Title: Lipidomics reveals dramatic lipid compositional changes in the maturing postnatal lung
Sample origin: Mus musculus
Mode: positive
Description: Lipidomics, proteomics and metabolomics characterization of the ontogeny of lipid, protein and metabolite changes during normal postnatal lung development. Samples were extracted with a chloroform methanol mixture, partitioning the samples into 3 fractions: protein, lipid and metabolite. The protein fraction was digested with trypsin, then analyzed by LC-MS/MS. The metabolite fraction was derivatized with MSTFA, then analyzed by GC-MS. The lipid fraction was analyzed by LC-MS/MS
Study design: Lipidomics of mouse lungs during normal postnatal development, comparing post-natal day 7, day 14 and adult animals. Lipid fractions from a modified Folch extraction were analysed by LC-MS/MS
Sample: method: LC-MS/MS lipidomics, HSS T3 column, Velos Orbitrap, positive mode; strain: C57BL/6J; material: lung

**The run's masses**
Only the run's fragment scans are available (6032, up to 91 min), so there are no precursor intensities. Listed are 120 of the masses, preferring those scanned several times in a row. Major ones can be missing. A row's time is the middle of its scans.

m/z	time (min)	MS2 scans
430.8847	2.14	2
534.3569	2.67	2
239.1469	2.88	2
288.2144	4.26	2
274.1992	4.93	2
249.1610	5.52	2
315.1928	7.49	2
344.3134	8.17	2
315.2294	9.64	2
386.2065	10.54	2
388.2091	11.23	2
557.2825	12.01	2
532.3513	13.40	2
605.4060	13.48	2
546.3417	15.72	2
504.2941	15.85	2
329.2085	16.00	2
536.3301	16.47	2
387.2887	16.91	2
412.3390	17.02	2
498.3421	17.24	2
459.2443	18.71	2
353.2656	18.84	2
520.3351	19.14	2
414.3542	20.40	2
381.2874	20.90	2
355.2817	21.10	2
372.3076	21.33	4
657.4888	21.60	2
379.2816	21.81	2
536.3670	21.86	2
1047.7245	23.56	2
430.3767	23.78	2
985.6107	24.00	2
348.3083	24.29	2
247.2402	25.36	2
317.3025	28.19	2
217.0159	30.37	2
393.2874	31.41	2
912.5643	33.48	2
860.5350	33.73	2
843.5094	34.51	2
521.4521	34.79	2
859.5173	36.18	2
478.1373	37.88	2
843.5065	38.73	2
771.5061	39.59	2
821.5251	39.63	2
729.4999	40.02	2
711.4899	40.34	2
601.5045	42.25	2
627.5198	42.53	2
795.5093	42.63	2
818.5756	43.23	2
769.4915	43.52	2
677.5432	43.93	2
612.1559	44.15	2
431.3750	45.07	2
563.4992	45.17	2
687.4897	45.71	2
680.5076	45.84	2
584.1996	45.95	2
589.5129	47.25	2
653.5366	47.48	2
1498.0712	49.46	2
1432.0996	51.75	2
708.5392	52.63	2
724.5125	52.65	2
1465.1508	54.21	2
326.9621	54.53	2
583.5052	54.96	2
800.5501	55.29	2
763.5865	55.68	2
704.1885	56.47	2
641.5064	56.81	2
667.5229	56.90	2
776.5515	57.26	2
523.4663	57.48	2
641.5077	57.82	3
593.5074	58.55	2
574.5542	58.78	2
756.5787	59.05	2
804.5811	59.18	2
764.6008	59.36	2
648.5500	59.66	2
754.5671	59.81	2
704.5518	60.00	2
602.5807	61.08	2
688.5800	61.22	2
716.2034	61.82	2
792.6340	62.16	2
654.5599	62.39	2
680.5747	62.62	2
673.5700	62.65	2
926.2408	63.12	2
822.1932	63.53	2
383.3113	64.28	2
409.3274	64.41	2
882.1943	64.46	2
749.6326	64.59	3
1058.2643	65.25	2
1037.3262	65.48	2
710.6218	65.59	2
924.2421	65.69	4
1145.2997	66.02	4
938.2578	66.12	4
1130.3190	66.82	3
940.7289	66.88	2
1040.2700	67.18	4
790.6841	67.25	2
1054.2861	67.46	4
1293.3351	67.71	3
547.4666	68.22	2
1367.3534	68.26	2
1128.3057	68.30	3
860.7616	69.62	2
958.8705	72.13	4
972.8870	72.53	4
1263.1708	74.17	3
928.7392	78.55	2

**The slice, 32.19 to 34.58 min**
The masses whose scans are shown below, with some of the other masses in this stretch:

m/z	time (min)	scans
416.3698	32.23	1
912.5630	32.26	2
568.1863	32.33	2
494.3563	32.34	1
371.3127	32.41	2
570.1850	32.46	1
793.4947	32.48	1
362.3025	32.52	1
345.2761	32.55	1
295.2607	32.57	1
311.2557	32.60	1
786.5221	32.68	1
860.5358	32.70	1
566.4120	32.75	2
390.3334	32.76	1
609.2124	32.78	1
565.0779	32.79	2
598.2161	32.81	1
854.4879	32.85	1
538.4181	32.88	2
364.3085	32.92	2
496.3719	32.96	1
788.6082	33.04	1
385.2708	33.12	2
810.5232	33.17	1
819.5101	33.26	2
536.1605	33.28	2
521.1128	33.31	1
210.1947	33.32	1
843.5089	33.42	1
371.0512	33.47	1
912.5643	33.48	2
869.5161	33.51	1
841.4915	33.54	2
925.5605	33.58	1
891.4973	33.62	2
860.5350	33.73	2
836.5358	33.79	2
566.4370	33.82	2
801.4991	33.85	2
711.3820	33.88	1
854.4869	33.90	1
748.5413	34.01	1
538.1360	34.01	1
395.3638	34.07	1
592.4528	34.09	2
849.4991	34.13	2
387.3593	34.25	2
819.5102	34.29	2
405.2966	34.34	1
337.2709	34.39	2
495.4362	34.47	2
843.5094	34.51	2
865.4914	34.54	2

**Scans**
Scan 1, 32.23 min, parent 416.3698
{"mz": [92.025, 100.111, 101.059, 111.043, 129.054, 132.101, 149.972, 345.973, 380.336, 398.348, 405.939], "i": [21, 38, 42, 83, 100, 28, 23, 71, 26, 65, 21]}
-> Tentative composition C24H50NO4+. (p = 0.72). Likely class: Fatty Acyls.
Annotated peaks: 92.025: C6H4O+•; 100.111: C6H14N+; 101.059: C5H9O2+; 111.043: C6H7O2+; 129.054: C6H9O3+; 132.101: C6H14NO2+
Possible structures for C24H46O4 [M+NH4]+ (probability): 6-octadecoxy-6-oxohexanoic acid, CCCCCCCCCCCCCCCCCCOC(=O)CCCCC(=O)O (9%); dinonyl hexanedioate, CCCCCCCCCOC(=O)CCCCC(=O)OCCCCCCCCC (5%); bis(7-methyloctyl) hexanedioate, CC(C)CCCCCCOC(=O)CCCCC(=O)OCCCCCCC(C)C (5%); 1-O-decyl 6-O-(2-ethylhexyl) hexanedioate, CCCCCCCCCCOC(=O)CCCCC(=O)OCC(CC)CCCC (4%); none of these (77%)

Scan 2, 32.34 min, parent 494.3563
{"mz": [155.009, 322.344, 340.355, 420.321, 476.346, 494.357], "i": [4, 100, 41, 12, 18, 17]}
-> [M+H]+ of LPE O-20:1, C25H52NO6P. (p = 0.91).
Annotated peaks: 155.009: C3H8O5P+; 322.344: C22H44N+; 340.355: C22H46NO+; 420.321: C22H47NO4P+; 476.346: C25H51NO5P+; 494.357: precursor

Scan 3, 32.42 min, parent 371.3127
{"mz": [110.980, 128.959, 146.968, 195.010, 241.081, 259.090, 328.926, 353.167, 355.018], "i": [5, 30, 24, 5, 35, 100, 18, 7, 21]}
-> Composition C22H43O4+; not identified further. This scan alone may not settle the call. Some main peaks are unassigned, so the spectrum may be mixed.

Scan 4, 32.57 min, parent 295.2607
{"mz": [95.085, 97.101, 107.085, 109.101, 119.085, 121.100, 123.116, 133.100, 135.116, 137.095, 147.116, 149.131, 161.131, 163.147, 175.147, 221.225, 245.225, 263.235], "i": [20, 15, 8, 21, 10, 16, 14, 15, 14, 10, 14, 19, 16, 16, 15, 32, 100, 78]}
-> Composition C19H35O2+; not identified further. (p = 1.00). Likely class: Fatty Acyls.
Annotated peaks: 95.085: C7H11+; 97.101: C7H13+; 107.085: C8H11+; 109.101: C8H13+; 119.085: C9H11+; 121.100: C9H13+; 123.116: C9H15+; 133.100: C10H13+; 135.116: C10H15+; 137.095: C9H13O+; 147.116: C11H15+; 149.131: C11H17+; 161.131: C12H17+; 163.147: C12H19+; 221.225: C16H29+; 245.225: C18H29+; 263.235: C18H31O+

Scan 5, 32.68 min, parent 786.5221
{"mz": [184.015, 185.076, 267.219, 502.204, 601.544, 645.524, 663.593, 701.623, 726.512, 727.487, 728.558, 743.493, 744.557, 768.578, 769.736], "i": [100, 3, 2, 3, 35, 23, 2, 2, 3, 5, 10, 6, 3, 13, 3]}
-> Tentative composition C42H77NO10P+. (p = 0.52).
Annotated peaks: 184.015: C7H7NO3P+; 727.487: C40H72O9P+

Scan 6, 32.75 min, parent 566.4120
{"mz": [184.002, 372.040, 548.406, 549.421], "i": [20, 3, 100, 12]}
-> Tentative composition C29H61NO7P+.

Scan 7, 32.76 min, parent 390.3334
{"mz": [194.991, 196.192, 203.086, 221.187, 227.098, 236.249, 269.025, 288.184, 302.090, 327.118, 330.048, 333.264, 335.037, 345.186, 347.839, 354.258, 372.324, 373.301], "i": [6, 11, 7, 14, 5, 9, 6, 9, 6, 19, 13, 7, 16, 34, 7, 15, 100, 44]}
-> Composition C25H44NO2+; not identified further.

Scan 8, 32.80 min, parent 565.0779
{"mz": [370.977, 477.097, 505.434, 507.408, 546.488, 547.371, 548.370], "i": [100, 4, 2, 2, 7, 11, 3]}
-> Tentatively dTDP-D-glucose, Cc1cn(C2CC(O)C(COP(=O)(O)OP(=O)(O)OC3OC(CO)C(O)C(O)C3O)O2)c(=O)[nH]c1=O or a related isomer (C16H26N2O16P2, [M+H]+). (p = 0.58).
Annotated peaks: 370.977: C13H8O11P+
Possible structures for C16H26N2O16P2 [M+H]+ (probability): dTDP-D-glucose, Cc1cn(C2CC(O)C(COP(=O)(O)OP(=O)(O)OC3OC(CO)C(O)C(O)C3O)O2)c(=O)[nH]c1=O (34%); none of these (66%)

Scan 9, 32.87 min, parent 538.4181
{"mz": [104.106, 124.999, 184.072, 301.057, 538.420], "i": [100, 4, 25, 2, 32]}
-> Composition C28H61NO6P+; not identified further. (p = 1.00).
Annotated peaks: 104.106: C5H14NO+; 124.999: C2H6O4P+; 184.072: C5H15NO4P+; 538.420: precursor

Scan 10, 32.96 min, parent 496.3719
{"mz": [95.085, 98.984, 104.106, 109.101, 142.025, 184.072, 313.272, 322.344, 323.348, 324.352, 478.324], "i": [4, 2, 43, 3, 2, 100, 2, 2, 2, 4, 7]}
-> Likely formula C25H54NO6P ([M+H]+, ion C25H55NO6P+). (p = 0.96). Likely class: Glycerophospholipids.
Annotated peaks: 104.106: C5H14NO+; 184.072: C5H15NO4P+

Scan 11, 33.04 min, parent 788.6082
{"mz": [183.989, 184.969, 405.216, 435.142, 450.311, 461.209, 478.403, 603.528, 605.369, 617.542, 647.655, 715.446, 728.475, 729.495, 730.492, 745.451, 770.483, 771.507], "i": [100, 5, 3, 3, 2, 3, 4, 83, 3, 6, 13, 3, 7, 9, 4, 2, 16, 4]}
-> Tentative composition C44H87NO8P+.

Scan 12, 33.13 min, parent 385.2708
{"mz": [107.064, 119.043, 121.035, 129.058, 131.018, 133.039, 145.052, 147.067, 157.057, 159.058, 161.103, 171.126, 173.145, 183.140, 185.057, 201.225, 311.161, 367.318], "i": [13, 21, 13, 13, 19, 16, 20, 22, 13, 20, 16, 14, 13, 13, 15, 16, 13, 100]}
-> Composition C25H37O3+; not identified further. This scan alone may not settle the call. Some main peaks are unassigned, so the spectrum may be mixed.

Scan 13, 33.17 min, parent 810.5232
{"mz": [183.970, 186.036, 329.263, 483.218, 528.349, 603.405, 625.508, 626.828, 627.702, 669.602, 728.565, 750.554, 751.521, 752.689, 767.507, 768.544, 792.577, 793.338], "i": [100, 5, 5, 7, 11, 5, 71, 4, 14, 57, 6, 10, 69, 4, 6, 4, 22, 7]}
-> Tentative composition C44H77NO10P+. This scan alone may not settle the call. Some main peaks are unassigned, so the spectrum may be mixed.

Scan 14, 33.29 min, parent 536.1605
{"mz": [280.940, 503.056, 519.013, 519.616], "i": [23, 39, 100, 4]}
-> Likely siloxane background ion. This scan alone may not settle the call. (p = 0.93)

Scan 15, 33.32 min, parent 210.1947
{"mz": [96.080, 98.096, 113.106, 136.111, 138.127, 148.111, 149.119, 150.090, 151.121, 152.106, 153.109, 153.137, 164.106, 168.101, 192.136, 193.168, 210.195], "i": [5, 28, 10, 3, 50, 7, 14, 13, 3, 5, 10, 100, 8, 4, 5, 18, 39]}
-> Likely formula C12H23N3 ([M+H]+, ion C12H24N3+). (p = 0.84).
Annotated peaks: 96.080: C6H10N+; 98.096: C6H12N+; 113.106: C6H13N2+; 138.127: C9H16N+; 149.119: C10H15N+•; 153.137: C9H17N2+; 193.168: C12H21N2+; 210.195: precursor

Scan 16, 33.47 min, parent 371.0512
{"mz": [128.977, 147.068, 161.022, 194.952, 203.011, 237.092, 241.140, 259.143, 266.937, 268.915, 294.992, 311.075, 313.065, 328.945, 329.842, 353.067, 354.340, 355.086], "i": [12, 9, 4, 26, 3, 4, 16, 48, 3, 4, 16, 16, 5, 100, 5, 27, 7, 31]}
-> Likely metal adduct ion. This scan alone may not settle the call. (p = 0.75)

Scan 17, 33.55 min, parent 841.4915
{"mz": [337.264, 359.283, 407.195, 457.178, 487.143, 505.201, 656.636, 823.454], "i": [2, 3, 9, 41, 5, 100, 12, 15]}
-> Tentative composition C46H75NaO10P+. Another ion of the same compound would help confirm this.

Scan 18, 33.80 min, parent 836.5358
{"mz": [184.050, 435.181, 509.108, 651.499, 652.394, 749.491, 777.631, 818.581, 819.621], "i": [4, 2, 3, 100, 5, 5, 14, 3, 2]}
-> Tentative composition C46H79NO10P+. This scan alone may not settle the call.

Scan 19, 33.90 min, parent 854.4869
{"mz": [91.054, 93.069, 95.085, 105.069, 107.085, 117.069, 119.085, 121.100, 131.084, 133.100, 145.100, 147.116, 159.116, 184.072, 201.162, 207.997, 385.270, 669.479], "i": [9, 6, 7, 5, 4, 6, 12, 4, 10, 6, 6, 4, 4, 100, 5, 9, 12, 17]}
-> Likely the lipid PS 42:11 (C48H72NO10P, [M+H]+). (p = 0.78).
Annotated peaks: 91.054: C7H7+; 93.069: C7H9+; 95.085: C7H11+; 105.069: C8H9+; 107.085: C8H11+; 117.069: C9H9+; 119.085: C9H11+; 121.100: C9H13+; 131.084: C10H11+; 133.100: C10H13+; 145.100: C11H13+; 159.116: C12H15+; 184.072: C5H15NO4P+; 201.162: C15H21+; 385.270: C25H37O3+

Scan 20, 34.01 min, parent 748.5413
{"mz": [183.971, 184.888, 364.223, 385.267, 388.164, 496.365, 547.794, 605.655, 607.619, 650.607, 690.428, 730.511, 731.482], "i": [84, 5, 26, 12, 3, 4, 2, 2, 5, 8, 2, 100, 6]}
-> Candidate ion formulas, none certain: C40H79NO9P+ 0.49.

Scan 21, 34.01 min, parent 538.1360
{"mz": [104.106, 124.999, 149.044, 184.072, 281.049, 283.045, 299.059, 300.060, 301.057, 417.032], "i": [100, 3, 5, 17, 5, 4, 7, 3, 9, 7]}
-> Fragments with one fitting formula: 149.044 C5H9O5+, 104.106 C5H14NO+. Often a marker: 104.106 (choline); isomers are possible.

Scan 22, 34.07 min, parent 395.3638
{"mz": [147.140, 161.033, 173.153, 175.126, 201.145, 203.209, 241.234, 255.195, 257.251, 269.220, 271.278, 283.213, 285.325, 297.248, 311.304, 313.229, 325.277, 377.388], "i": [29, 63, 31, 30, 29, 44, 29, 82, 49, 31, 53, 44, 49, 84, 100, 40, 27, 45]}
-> Fragments with one fitting formula: 173.153 C10H21O2+.

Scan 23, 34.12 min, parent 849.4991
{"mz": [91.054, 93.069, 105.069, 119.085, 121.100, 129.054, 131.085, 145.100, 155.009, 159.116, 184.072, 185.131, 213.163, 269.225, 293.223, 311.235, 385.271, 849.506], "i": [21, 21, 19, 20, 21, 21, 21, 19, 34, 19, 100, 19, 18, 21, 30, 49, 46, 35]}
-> Fragments with one fitting formula: 159.116 C12H15+, 145.100 C11H13+, 131.085 C10H11+, 129.054 C6H9O3+, 121.100 C9H13+, 119.085 C9H11+, 105.069 C8H9+, 93.069 C7H9+, 91.054 C7H7+. Often a marker: 91.054 (benzyl or tropylium); isomers are possible.

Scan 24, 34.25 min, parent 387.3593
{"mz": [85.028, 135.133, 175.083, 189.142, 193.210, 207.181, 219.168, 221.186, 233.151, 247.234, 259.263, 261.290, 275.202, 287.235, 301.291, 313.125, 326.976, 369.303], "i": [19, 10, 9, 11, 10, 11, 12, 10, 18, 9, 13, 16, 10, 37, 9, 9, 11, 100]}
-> Composition C27H47O+; not identified further. This scan alone may not settle the call. Some main peaks are unassigned, so the spectrum may be mixed.

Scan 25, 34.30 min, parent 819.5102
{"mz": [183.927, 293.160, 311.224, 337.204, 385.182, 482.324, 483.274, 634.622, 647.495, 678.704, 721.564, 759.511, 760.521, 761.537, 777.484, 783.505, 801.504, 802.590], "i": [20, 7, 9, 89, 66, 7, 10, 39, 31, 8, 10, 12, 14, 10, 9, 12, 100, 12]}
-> Tentative composition C46H76O10P+. Another ion of the same compound would help confirm this.

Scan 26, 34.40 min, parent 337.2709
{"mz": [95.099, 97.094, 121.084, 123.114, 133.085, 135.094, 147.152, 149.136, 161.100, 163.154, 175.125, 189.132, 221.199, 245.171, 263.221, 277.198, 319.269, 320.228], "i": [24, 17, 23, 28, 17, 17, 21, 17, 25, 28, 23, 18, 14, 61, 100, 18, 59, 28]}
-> Tentative composition C21H37O3+. Some main peaks are unassigned, so the spectrum may be mixed.

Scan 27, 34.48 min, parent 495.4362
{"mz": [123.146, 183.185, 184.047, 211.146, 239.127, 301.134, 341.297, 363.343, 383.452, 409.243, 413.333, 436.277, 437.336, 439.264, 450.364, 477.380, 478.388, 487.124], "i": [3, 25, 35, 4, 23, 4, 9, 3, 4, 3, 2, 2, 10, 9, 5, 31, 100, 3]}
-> Composition C31H59O4+; not identified further. This scan alone may not settle the call. Some main peaks are unassigned, so the spectrum may be mixed.

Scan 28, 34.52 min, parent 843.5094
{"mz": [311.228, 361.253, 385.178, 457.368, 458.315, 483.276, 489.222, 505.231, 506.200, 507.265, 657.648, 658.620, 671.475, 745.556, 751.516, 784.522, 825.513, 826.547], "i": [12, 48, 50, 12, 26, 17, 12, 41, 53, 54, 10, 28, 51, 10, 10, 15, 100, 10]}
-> Composition C48H76O10P+; not identified further. Another ion of the same compound would help confirm this.

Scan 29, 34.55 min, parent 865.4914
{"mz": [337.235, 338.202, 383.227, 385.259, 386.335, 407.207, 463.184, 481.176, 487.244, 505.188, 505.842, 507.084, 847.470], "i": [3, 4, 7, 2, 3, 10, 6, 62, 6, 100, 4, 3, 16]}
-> Composition C48H75NaO10P+; not identified further. This scan alone may not settle the call.

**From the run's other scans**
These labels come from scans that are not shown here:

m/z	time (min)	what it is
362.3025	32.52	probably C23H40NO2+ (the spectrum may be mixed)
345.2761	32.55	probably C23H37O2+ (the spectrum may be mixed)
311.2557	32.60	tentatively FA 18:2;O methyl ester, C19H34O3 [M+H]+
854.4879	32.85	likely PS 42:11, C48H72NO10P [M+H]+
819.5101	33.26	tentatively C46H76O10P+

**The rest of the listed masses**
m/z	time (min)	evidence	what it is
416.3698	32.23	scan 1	tentatively C24H50NO4+
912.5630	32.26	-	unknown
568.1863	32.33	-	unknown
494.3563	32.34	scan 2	LPE O-20:1, C25H52NO6P [M+H]+
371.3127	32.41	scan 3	probably C22H43O4+ (the spectrum may be mixed)
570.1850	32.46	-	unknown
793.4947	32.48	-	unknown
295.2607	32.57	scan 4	C19H35O2+
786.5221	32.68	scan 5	tentatively C42H77NO10P+
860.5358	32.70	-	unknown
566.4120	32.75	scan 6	tentatively C29H61NO7P+
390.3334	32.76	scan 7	probably C25H44NO2+
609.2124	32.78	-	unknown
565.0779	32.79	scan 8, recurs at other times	tentatively dTDP-D-glucose or an isomer, C16H26N2O16P2 [M+H]+ (perhaps background, or a peak's tail)
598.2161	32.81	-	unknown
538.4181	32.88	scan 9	C28H61NO6P+
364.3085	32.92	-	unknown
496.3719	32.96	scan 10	probably C25H54NO6P [M+H]+
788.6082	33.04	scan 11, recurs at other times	tentatively C44H87NO8P+ (perhaps background, or a peak's tail)
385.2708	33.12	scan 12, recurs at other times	probably C25H37O3+ (the spectrum may be mixed) (perhaps background, or a peak's tail)
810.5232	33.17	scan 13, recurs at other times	tentatively C44H77NO10P+ (the spectrum may be mixed) (perhaps background, or a peak's tail)
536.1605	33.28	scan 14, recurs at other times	probably a siloxane background ion (perhaps background, or a peak's tail)
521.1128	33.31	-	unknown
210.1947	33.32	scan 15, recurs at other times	probably C12H23N3 [M+H]+ (perhaps background, or a peak's tail)
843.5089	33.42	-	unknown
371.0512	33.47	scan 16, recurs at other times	probably a metal adduct ion (perhaps background, or a peak's tail)
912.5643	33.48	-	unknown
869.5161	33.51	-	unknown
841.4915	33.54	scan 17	tentatively C46H75NaO10P+
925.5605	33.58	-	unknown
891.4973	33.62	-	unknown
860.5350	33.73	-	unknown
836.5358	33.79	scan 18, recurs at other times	tentatively C46H79NO10P+ (perhaps background, or a peak's tail)
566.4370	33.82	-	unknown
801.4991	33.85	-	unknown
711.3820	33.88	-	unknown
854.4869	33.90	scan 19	likely PS 42:11, C48H72NO10P [M+H]+
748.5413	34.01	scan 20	unknown
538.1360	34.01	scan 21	unknown
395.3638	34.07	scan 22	unknown
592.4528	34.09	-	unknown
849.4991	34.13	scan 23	unknown
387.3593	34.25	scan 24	probably C27H47O+ (the spectrum may be mixed)
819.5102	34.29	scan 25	tentatively C46H76O10P+
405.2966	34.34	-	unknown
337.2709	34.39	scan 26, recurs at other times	tentatively C21H37O3+ (the spectrum may be mixed) (perhaps background, or a peak's tail)
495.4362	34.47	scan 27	probably C31H59O4+ (the spectrum may be mixed)
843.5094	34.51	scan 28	probably C48H76O10P+
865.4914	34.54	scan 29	probably C48H75NaO10P+